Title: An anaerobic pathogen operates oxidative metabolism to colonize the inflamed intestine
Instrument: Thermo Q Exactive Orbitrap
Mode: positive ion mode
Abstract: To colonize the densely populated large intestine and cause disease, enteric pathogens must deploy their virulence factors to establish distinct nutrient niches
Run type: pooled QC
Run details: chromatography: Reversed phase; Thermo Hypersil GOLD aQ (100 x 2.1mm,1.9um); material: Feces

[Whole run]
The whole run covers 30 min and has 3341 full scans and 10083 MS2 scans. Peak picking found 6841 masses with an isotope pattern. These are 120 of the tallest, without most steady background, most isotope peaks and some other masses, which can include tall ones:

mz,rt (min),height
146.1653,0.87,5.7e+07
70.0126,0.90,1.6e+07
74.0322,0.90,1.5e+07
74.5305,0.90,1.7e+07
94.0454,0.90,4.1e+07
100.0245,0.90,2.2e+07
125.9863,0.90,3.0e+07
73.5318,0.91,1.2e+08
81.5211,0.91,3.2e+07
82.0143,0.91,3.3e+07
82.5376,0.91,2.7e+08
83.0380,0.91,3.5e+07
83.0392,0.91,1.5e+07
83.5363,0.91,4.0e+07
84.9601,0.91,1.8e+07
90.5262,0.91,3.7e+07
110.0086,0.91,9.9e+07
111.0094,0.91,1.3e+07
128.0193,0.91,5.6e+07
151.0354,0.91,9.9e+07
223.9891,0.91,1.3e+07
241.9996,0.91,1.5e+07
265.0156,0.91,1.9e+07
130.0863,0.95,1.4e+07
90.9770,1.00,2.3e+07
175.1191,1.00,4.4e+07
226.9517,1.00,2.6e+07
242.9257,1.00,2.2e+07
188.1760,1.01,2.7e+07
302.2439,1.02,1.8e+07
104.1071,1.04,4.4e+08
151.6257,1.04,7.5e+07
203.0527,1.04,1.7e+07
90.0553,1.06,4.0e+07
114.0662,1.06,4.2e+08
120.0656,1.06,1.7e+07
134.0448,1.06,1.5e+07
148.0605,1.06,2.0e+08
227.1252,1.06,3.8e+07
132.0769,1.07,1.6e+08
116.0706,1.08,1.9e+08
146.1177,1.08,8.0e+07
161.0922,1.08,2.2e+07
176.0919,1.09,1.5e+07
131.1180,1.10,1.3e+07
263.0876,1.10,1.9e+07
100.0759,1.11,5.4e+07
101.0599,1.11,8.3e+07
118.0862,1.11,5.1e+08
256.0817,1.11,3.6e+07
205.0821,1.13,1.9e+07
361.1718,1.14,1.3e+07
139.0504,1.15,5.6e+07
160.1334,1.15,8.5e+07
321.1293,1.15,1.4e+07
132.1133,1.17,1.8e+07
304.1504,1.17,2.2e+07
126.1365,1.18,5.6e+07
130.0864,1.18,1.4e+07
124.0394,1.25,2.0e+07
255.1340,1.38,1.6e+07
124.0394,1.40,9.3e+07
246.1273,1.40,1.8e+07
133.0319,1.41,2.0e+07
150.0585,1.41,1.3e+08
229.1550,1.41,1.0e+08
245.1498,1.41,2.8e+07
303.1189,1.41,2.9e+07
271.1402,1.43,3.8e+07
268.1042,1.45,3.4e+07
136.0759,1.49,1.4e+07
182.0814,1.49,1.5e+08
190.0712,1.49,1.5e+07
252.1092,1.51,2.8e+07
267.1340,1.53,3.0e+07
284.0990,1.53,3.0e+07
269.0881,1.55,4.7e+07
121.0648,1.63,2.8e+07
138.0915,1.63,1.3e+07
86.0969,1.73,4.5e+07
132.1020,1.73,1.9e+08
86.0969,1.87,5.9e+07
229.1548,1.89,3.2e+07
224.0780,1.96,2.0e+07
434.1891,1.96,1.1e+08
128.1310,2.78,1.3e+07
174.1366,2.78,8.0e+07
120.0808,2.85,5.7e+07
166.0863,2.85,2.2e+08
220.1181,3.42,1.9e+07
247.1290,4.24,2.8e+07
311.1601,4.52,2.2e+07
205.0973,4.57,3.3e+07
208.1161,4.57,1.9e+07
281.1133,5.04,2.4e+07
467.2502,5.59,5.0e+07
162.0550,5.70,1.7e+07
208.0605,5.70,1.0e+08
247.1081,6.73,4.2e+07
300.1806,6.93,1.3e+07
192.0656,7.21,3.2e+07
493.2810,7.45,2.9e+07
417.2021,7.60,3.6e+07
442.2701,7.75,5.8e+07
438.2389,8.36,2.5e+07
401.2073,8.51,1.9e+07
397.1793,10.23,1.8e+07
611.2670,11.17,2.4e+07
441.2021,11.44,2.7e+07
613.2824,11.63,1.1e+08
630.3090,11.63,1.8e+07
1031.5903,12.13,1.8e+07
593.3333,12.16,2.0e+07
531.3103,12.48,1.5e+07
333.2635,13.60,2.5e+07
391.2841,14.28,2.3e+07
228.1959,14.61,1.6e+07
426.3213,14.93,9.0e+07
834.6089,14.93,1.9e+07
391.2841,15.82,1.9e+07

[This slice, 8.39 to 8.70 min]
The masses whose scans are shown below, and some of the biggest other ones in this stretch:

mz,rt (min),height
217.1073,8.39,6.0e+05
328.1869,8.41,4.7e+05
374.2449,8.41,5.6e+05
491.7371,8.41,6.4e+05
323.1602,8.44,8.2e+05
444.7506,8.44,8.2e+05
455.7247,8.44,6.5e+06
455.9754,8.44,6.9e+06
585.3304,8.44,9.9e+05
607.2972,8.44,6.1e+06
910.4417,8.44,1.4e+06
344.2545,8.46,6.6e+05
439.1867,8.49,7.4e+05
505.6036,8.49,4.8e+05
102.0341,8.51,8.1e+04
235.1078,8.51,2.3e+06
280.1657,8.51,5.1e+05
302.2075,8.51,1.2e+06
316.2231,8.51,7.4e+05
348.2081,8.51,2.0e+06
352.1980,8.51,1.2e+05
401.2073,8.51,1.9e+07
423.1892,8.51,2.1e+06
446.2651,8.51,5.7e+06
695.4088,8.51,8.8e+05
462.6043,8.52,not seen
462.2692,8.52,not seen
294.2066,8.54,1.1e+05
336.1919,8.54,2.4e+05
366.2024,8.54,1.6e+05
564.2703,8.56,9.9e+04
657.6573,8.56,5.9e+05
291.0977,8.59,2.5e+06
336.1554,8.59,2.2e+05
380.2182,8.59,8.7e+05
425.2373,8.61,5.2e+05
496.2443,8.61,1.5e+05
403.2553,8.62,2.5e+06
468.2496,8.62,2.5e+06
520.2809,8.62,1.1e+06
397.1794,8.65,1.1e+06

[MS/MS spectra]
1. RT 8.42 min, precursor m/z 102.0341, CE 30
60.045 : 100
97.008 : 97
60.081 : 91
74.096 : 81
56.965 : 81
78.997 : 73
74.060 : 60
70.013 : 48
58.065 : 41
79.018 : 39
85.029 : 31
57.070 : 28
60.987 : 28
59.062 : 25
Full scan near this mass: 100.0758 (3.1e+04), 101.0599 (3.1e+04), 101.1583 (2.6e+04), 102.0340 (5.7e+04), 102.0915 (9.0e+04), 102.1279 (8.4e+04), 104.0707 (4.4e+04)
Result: Unknown. The spectrum may be mixed.

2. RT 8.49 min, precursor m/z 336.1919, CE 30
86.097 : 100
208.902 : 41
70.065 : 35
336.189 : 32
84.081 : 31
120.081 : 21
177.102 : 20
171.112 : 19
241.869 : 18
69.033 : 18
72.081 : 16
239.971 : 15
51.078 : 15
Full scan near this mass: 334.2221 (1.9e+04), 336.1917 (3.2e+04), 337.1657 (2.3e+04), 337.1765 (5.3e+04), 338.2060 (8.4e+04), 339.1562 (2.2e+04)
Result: Tentatively Ile-Gly-Phe, CCC(C)C(N)C(=O)NCC(=O)NC(Cc1ccccc1)C(=O)O or a related isomer (C17H25N3O4, [M+H]+). Likely class: Polypeptides. A better scan would help confirm this.
Assigned peaks: m/z 69.033 C4H5O+; m/z 70.065 C4H8N+; m/z 72.081 C4H10N+; m/z 84.081 C5H10N+; m/z 86.097 C5H12N+; m/z 120.081 C8H10N+; m/z 171.112 C8H15N2O2+; m/z 177.102 C10H13N2O+; m/z 336.189 C17H26N3O4+ (precursor)

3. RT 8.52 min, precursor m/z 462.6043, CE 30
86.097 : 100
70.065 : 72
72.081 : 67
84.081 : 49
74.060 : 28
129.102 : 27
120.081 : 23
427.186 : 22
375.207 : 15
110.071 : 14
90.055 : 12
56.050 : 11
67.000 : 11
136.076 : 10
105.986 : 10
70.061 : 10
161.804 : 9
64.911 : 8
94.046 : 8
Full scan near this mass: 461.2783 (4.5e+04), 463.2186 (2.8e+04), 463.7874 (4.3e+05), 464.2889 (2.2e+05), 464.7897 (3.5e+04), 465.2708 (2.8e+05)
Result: Small ions: 136.076 C8H10NO+, 129.102 C6H13N2O+, 120.081 C8H10N+, 110.071 C5H8N3+, 90.055 C3H8NO2+, 86.097 C5H12N+, 84.081 C5H10N+, 74.060 C3H8NO+, 72.081 C4H10N+, 70.065 C4H8N+, 56.050 C3H6N+. Often a marker: 120.081 (phenylalanine immonium), 86.097 (leucine or isoleucine immonium), 84.081 (lysine or pipecolate immonium); isomers are possible.

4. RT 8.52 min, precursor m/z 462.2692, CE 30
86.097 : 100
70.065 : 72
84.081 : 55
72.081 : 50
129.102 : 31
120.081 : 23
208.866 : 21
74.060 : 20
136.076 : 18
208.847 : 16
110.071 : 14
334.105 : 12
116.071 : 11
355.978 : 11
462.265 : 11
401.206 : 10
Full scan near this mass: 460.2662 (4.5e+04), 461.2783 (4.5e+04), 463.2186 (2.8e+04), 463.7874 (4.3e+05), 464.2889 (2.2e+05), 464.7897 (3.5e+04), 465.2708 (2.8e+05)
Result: Small ions: 136.076 C8H10NO+, 129.102 C6H13N2O+, 120.081 C8H10N+, 116.071 C5H10NO2+, 110.071 C5H8N3+, 86.097 C5H12N+, 84.081 C5H10N+, 74.060 C3H8NO+, 72.081 C4H10N+, 70.065 C4H8N+. Often a marker: 136.076 (tyrosine immonium), 120.081 (phenylalanine immonium), 86.097 (leucine or isoleucine immonium); isomers are possible.

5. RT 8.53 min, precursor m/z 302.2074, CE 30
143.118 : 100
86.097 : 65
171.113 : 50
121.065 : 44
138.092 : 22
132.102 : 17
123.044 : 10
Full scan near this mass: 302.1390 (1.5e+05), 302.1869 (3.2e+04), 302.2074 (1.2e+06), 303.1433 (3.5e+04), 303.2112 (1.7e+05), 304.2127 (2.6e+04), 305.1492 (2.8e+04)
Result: C14H28N3O4+; most likely C14H27N3O4 as [M+H]+. No structure assigned.
Candidates for C14H27N3O4 [M+H]+, with the chance of each: Gly-Ile-Ile, CCC(C)C(NC(=O)C(NC(=O)CN)C(C)CC)C(=O)O: 0.17; Gly-Leu-Ile, CCC(C)C(NC(=O)C(CC(C)C)NC(=O)CN)C(=O)O: 0.05; Gly-Ile-Leu, CCC(C)C(NC(=O)CN)C(=O)NC(CC(C)C)C(=O)O: 0.04; none of these: 0.74
Assigned peaks: m/z 86.097 C5H12N+; m/z 121.065 C8H9O+; m/z 123.044 C7H7O2+; m/z 132.102 C6H14NO2+; m/z 138.092 C8H12NO+; m/z 143.118 C7H15N2O+; m/z 171.113 C8H15N2O2+

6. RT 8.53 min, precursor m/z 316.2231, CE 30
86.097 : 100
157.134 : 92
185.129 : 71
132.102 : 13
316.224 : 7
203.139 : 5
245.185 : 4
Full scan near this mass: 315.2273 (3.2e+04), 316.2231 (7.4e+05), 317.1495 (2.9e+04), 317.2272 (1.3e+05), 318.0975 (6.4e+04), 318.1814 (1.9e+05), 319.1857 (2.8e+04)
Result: C15H30N3O4+; most likely C15H29N3O4 as [M+H]+. No structure assigned.
Candidates for C15H29N3O4 [M+H]+, with the chance of each: Ala-Ile-Ile, CCC(C)C(NC(=O)C(NC(=O)C(C)N)C(C)CC)C(=O)O: 0.08; Ala-Ile-Leu, CCC(C)C(NC(=O)C(C)N)C(=O)NC(CC(C)C)C(=O)O: 0.06; Ala-Leu-Ile, CCC(C)C(NC(=O)C(CC(C)C)NC(=O)C(C)N)C(=O)O: 0.05; Ala-Leu-Leu, CC(C)CC(NC(=O)C(CC(C)C)NC(=O)C(C)N)C(=O)O: 0.03; none of these: 0.78
Assigned peaks: m/z 86.097 C5H12N+; m/z 132.102 C6H14NO2+; m/z 157.134 C8H17N2O+; m/z 185.129 C9H17N2O2+; m/z 203.139 C9H19N2O3+; m/z 316.224 C15H30N3O4+ (precursor)

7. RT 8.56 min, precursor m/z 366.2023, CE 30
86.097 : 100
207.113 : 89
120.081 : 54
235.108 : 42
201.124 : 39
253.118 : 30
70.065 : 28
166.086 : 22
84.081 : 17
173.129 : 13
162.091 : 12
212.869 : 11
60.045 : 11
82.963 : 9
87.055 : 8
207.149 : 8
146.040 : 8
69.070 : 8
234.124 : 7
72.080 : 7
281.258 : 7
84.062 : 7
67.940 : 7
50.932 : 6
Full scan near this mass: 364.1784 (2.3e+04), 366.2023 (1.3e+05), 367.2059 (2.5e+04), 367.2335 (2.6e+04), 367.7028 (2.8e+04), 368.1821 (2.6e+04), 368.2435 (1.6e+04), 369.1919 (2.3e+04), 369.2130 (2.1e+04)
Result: C18H28N3O5+; most likely C18H27N3O5 as [M+H]+. No structure assigned. Likely class: Polypeptides.
Candidates for C18H27N3O5 [M+H]+, with the chance of each: Ser-Phe-Ile, CCC(C)C(NC(=O)C(Cc1ccccc1)NC(=O)C(N)CO)C(=O)O: 0.17; none of these: 0.83
Assigned peaks: m/z 60.045 C2H6NO+; m/z 69.070 C5H9+; m/z 70.065 C4H8N+; m/z 72.080 C4H10N+; m/z 84.081 C5H10N+; m/z 86.097 C5H12N+; m/z 87.055 C3H7N2O+; m/z 120.081 C8H10N+; m/z 162.091 C10H12NO+; m/z 166.086 C9H12NO2+; m/z 173.129 C8H17N2O2+; m/z 201.124 C9H17N2O3+; m/z 207.113 C11H15N2O2+; m/z 207.149 C12H19N2O+; m/z 234.124 C12H16N3O2+; m/z 235.108 C12H15N2O3+; m/z 253.118 C12H17N2O4+

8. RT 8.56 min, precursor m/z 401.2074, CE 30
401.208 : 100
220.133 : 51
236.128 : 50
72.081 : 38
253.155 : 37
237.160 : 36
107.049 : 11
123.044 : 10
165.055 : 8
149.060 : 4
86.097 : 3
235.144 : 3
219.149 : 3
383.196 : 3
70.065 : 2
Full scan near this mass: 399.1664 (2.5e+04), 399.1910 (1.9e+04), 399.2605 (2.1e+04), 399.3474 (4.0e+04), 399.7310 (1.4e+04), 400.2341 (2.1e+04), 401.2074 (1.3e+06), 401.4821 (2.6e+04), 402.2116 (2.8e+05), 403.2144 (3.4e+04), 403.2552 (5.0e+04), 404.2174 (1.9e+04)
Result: Ion formula C22H29N2O5+; adduct and structure open. Likely class: Phenols.
Assigned peaks: m/z 70.065 C4H8N+; m/z 72.081 C4H10N+; m/z 86.097 C5H12N+; m/z 107.049 C7H7O+; m/z 123.044 C7H7O2+; m/z 149.060 C9H9O2+; m/z 165.055 C9H9O3+; m/z 219.149 C13H19N2O+; m/z 220.133 C13H18NO2+; m/z 235.144 C13H19N2O2+; m/z 236.128 C13H18NO3+; m/z 237.160 C13H21N2O2+; m/z 253.155 C13H21N2O3+; m/z 383.196 C22H27N2O4+ (loss of H2O); m/z 401.208 C22H29N2O5+ (precursor)

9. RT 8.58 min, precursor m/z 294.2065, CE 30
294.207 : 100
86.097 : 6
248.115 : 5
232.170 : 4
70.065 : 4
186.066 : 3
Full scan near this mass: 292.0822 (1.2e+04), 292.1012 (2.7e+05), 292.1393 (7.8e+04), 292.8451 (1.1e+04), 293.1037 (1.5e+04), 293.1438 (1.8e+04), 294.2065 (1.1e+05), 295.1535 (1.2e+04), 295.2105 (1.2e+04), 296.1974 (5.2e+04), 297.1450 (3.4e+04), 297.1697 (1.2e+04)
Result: Tentative composition C17H28NO3+.
Assigned peaks: m/z 70.065 C4H8N+; m/z 86.097 C5H12N+; m/z 232.170 C15H22NO+ (loss of C2H6O2); m/z 294.207 C17H28NO3+ (precursor)

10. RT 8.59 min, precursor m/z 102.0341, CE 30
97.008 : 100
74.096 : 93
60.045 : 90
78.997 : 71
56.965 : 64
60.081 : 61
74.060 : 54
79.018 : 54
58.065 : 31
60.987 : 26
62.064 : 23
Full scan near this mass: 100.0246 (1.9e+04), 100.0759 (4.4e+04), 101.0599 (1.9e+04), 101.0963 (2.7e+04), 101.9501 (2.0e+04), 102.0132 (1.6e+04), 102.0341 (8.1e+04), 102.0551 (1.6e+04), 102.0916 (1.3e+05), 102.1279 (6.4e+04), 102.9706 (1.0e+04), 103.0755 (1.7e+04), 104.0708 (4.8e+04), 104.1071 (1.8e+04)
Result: No confident match or formula. The spectrum may be mixed.

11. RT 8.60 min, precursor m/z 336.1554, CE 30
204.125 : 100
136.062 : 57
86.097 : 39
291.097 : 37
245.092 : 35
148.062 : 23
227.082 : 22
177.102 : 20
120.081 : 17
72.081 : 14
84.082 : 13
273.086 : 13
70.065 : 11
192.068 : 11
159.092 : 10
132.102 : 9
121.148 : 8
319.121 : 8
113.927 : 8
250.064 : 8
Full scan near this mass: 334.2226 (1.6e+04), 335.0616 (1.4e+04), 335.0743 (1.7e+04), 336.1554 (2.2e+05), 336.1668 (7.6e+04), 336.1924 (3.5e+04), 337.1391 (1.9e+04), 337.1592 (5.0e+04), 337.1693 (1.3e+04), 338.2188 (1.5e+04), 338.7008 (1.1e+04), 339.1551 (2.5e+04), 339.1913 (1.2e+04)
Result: Mass differences fit C2H7N to 291.097, C3H9NO2 to 245.092. Small ions: 159.092 C10H11N2+, 148.062 C6H6N5+, 136.062 C5H6N5+, 132.102 C6H14NO2+, 120.081 C8H10N+, 86.097 C5H12N+, 72.081 C4H10N+, 70.065 C4H8N+. Often a marker: 136.062 (protonated adenine), 120.081 (phenylalanine immonium), 86.097 (leucine or isoleucine immonium); isomers are possible.

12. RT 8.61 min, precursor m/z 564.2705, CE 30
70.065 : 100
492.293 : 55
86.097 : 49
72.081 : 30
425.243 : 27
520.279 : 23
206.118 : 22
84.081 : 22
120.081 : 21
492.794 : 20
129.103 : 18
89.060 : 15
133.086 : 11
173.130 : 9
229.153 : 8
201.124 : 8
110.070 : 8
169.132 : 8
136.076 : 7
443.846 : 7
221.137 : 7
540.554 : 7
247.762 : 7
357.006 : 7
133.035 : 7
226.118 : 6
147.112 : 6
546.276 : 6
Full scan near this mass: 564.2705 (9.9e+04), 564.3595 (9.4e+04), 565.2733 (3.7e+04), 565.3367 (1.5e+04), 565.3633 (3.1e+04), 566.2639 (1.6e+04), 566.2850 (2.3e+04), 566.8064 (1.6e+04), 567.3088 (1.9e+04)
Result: Small ions: 147.112 C6H15N2O2+, 136.076 C8H10NO+, 133.086 C6H13O3+, 129.103 C6H13N2O+, 120.081 C8H10N+, 89.060 C4H9O2+, 86.097 C5H12N+, 84.081 C5H10N+, 72.081 C4H10N+, 70.065 C4H8N+. Often a marker: 120.081 (phenylalanine immonium), 89.060 (polyethylene glycol unit), 86.097 (leucine or isoleucine immonium); isomers are possible.

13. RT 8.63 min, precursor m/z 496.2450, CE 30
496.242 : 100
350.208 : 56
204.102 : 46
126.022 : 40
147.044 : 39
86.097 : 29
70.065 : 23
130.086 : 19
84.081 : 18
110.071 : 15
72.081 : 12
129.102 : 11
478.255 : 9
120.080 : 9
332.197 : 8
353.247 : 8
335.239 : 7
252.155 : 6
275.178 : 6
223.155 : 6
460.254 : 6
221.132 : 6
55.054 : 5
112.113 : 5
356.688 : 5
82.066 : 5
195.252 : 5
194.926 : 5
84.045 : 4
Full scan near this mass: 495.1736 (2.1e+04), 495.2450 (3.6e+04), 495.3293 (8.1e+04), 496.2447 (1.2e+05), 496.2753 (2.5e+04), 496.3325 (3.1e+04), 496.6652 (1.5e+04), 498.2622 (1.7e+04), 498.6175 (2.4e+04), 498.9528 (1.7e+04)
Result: Small ions: 130.086 C6H12NO2+, 129.102 C6H13N2O+, 120.080 C8H10N+, 112.113 C7H14N+, 110.071 C5H8N3+, 86.097 C5H12N+, 84.081 C5H10N+, 84.045 C4H6NO+, 82.066 C5H8N+, 72.081 C4H10N+, 70.065 C4H8N+, 55.054 C4H7+. Often a marker: 120.080 (phenylalanine immonium), 110.071 (histidine immonium), 86.097 (leucine or isoleucine immonium); isomers are possible. Formula candidates: C22H39N3NaO6S+ 0.16.

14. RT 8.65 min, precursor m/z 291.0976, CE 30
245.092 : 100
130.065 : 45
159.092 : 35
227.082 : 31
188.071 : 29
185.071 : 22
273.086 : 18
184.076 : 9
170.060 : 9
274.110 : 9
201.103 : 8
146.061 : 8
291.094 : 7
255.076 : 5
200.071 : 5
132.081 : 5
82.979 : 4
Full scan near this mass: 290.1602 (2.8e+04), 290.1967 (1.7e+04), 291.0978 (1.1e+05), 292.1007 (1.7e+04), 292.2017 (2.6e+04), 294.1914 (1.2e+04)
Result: Ion formula C14H15N2O5+; adduct and structure open. Likely class: Carboxylic acids and derivatives.
Assigned peaks: m/z 130.065 C9H8N+; m/z 132.081 C9H10N+; m/z 146.061 C9H8NO+; m/z 159.092 C10H11N2+; m/z 170.060 C11H8NO+; m/z 184.076 C12H10NO+; m/z 185.071 C11H9N2O+; m/z 188.071 C11H10NO2+; m/z 200.071 C12H10NO2+ (loss of C2H5NO3); m/z 201.103 C12H13N2O+ (loss of C2H2O4); m/z 227.082 C13H11N2O2+ (loss of CH2O2 + H2O); m/z 245.092 C13H13N2O3+ (loss of CH2O2); m/z 255.076 C14H11N2O3+ (loss of 2 H2O)

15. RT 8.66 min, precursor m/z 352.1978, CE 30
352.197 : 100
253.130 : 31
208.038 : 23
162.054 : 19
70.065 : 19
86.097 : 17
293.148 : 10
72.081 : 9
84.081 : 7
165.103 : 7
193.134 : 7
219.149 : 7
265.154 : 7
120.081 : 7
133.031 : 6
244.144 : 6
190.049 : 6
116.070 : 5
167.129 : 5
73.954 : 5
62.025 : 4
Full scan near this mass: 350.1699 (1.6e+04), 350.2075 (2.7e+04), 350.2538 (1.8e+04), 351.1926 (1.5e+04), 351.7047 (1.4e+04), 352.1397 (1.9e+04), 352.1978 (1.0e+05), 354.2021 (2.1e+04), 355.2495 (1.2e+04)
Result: Small ions: 167.129 C8H15N4+, 120.081 C8H10N+, 86.097 C5H12N+, 84.081 C5H10N+, 72.081 C4H10N+, 70.065 C4H8N+. Often a marker: 120.081 (phenylalanine immonium), 86.097 (leucine or isoleucine immonium), 84.081 (lysine or pipecolate immonium); isomers are possible.

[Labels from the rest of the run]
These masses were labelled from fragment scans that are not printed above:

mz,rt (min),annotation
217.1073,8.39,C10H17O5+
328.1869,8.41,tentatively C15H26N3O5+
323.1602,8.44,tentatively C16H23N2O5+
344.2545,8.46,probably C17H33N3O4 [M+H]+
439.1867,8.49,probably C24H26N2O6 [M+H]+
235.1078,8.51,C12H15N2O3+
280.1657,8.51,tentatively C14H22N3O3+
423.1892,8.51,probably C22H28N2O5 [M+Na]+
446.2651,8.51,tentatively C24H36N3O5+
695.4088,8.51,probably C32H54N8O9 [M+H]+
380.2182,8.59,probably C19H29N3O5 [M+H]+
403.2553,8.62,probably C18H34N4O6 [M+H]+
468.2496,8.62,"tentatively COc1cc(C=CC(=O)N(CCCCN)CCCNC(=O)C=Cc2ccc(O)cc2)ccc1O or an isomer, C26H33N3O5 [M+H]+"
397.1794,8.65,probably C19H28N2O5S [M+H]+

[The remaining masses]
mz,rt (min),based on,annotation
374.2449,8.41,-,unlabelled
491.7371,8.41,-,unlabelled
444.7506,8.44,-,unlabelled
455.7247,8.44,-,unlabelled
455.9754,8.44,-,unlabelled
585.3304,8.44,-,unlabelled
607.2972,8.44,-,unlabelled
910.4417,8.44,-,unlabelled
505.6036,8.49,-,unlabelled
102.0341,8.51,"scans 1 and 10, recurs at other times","unlabelled (perhaps background, or a peak's tail)"
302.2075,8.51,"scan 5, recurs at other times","probably C14H27N3O4 [M+H]+ (perhaps background, or a peak's tail)"
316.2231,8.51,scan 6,probably C15H29N3O4 [M+H]+
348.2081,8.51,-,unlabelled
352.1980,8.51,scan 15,unlabelled
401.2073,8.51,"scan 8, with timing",probably [M+H]+ of the molecule that gives 423.1892 (C22H28N2O5)
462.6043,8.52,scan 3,unlabelled
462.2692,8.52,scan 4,unlabelled
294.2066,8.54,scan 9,tentatively C17H28NO3+
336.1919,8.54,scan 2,"tentatively Ile-Gly-Phe or an isomer, C17H25N3O4 [M+H]+"
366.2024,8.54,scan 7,probably C18H27N3O5 [M+H]+
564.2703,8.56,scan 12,unlabelled
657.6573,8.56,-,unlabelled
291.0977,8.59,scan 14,C14H15N2O5+
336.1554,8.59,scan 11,unlabelled
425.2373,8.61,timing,probably [M+Na]+ of the molecule that gives 403.2553 (C18H34N4O6)
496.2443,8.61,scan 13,unlabelled
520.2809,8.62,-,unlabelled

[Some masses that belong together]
- At 8.51 min, 2 masses probably come from one molecule, C22H28N2O5: 423.1892 [M+Na]+ and 401.2073 [M+H]+.
- At 8.62 min, 2 masses probably come from one molecule, C18H34N4O6: 403.2553 [M+H]+ and 425.2373 [M+Na]+.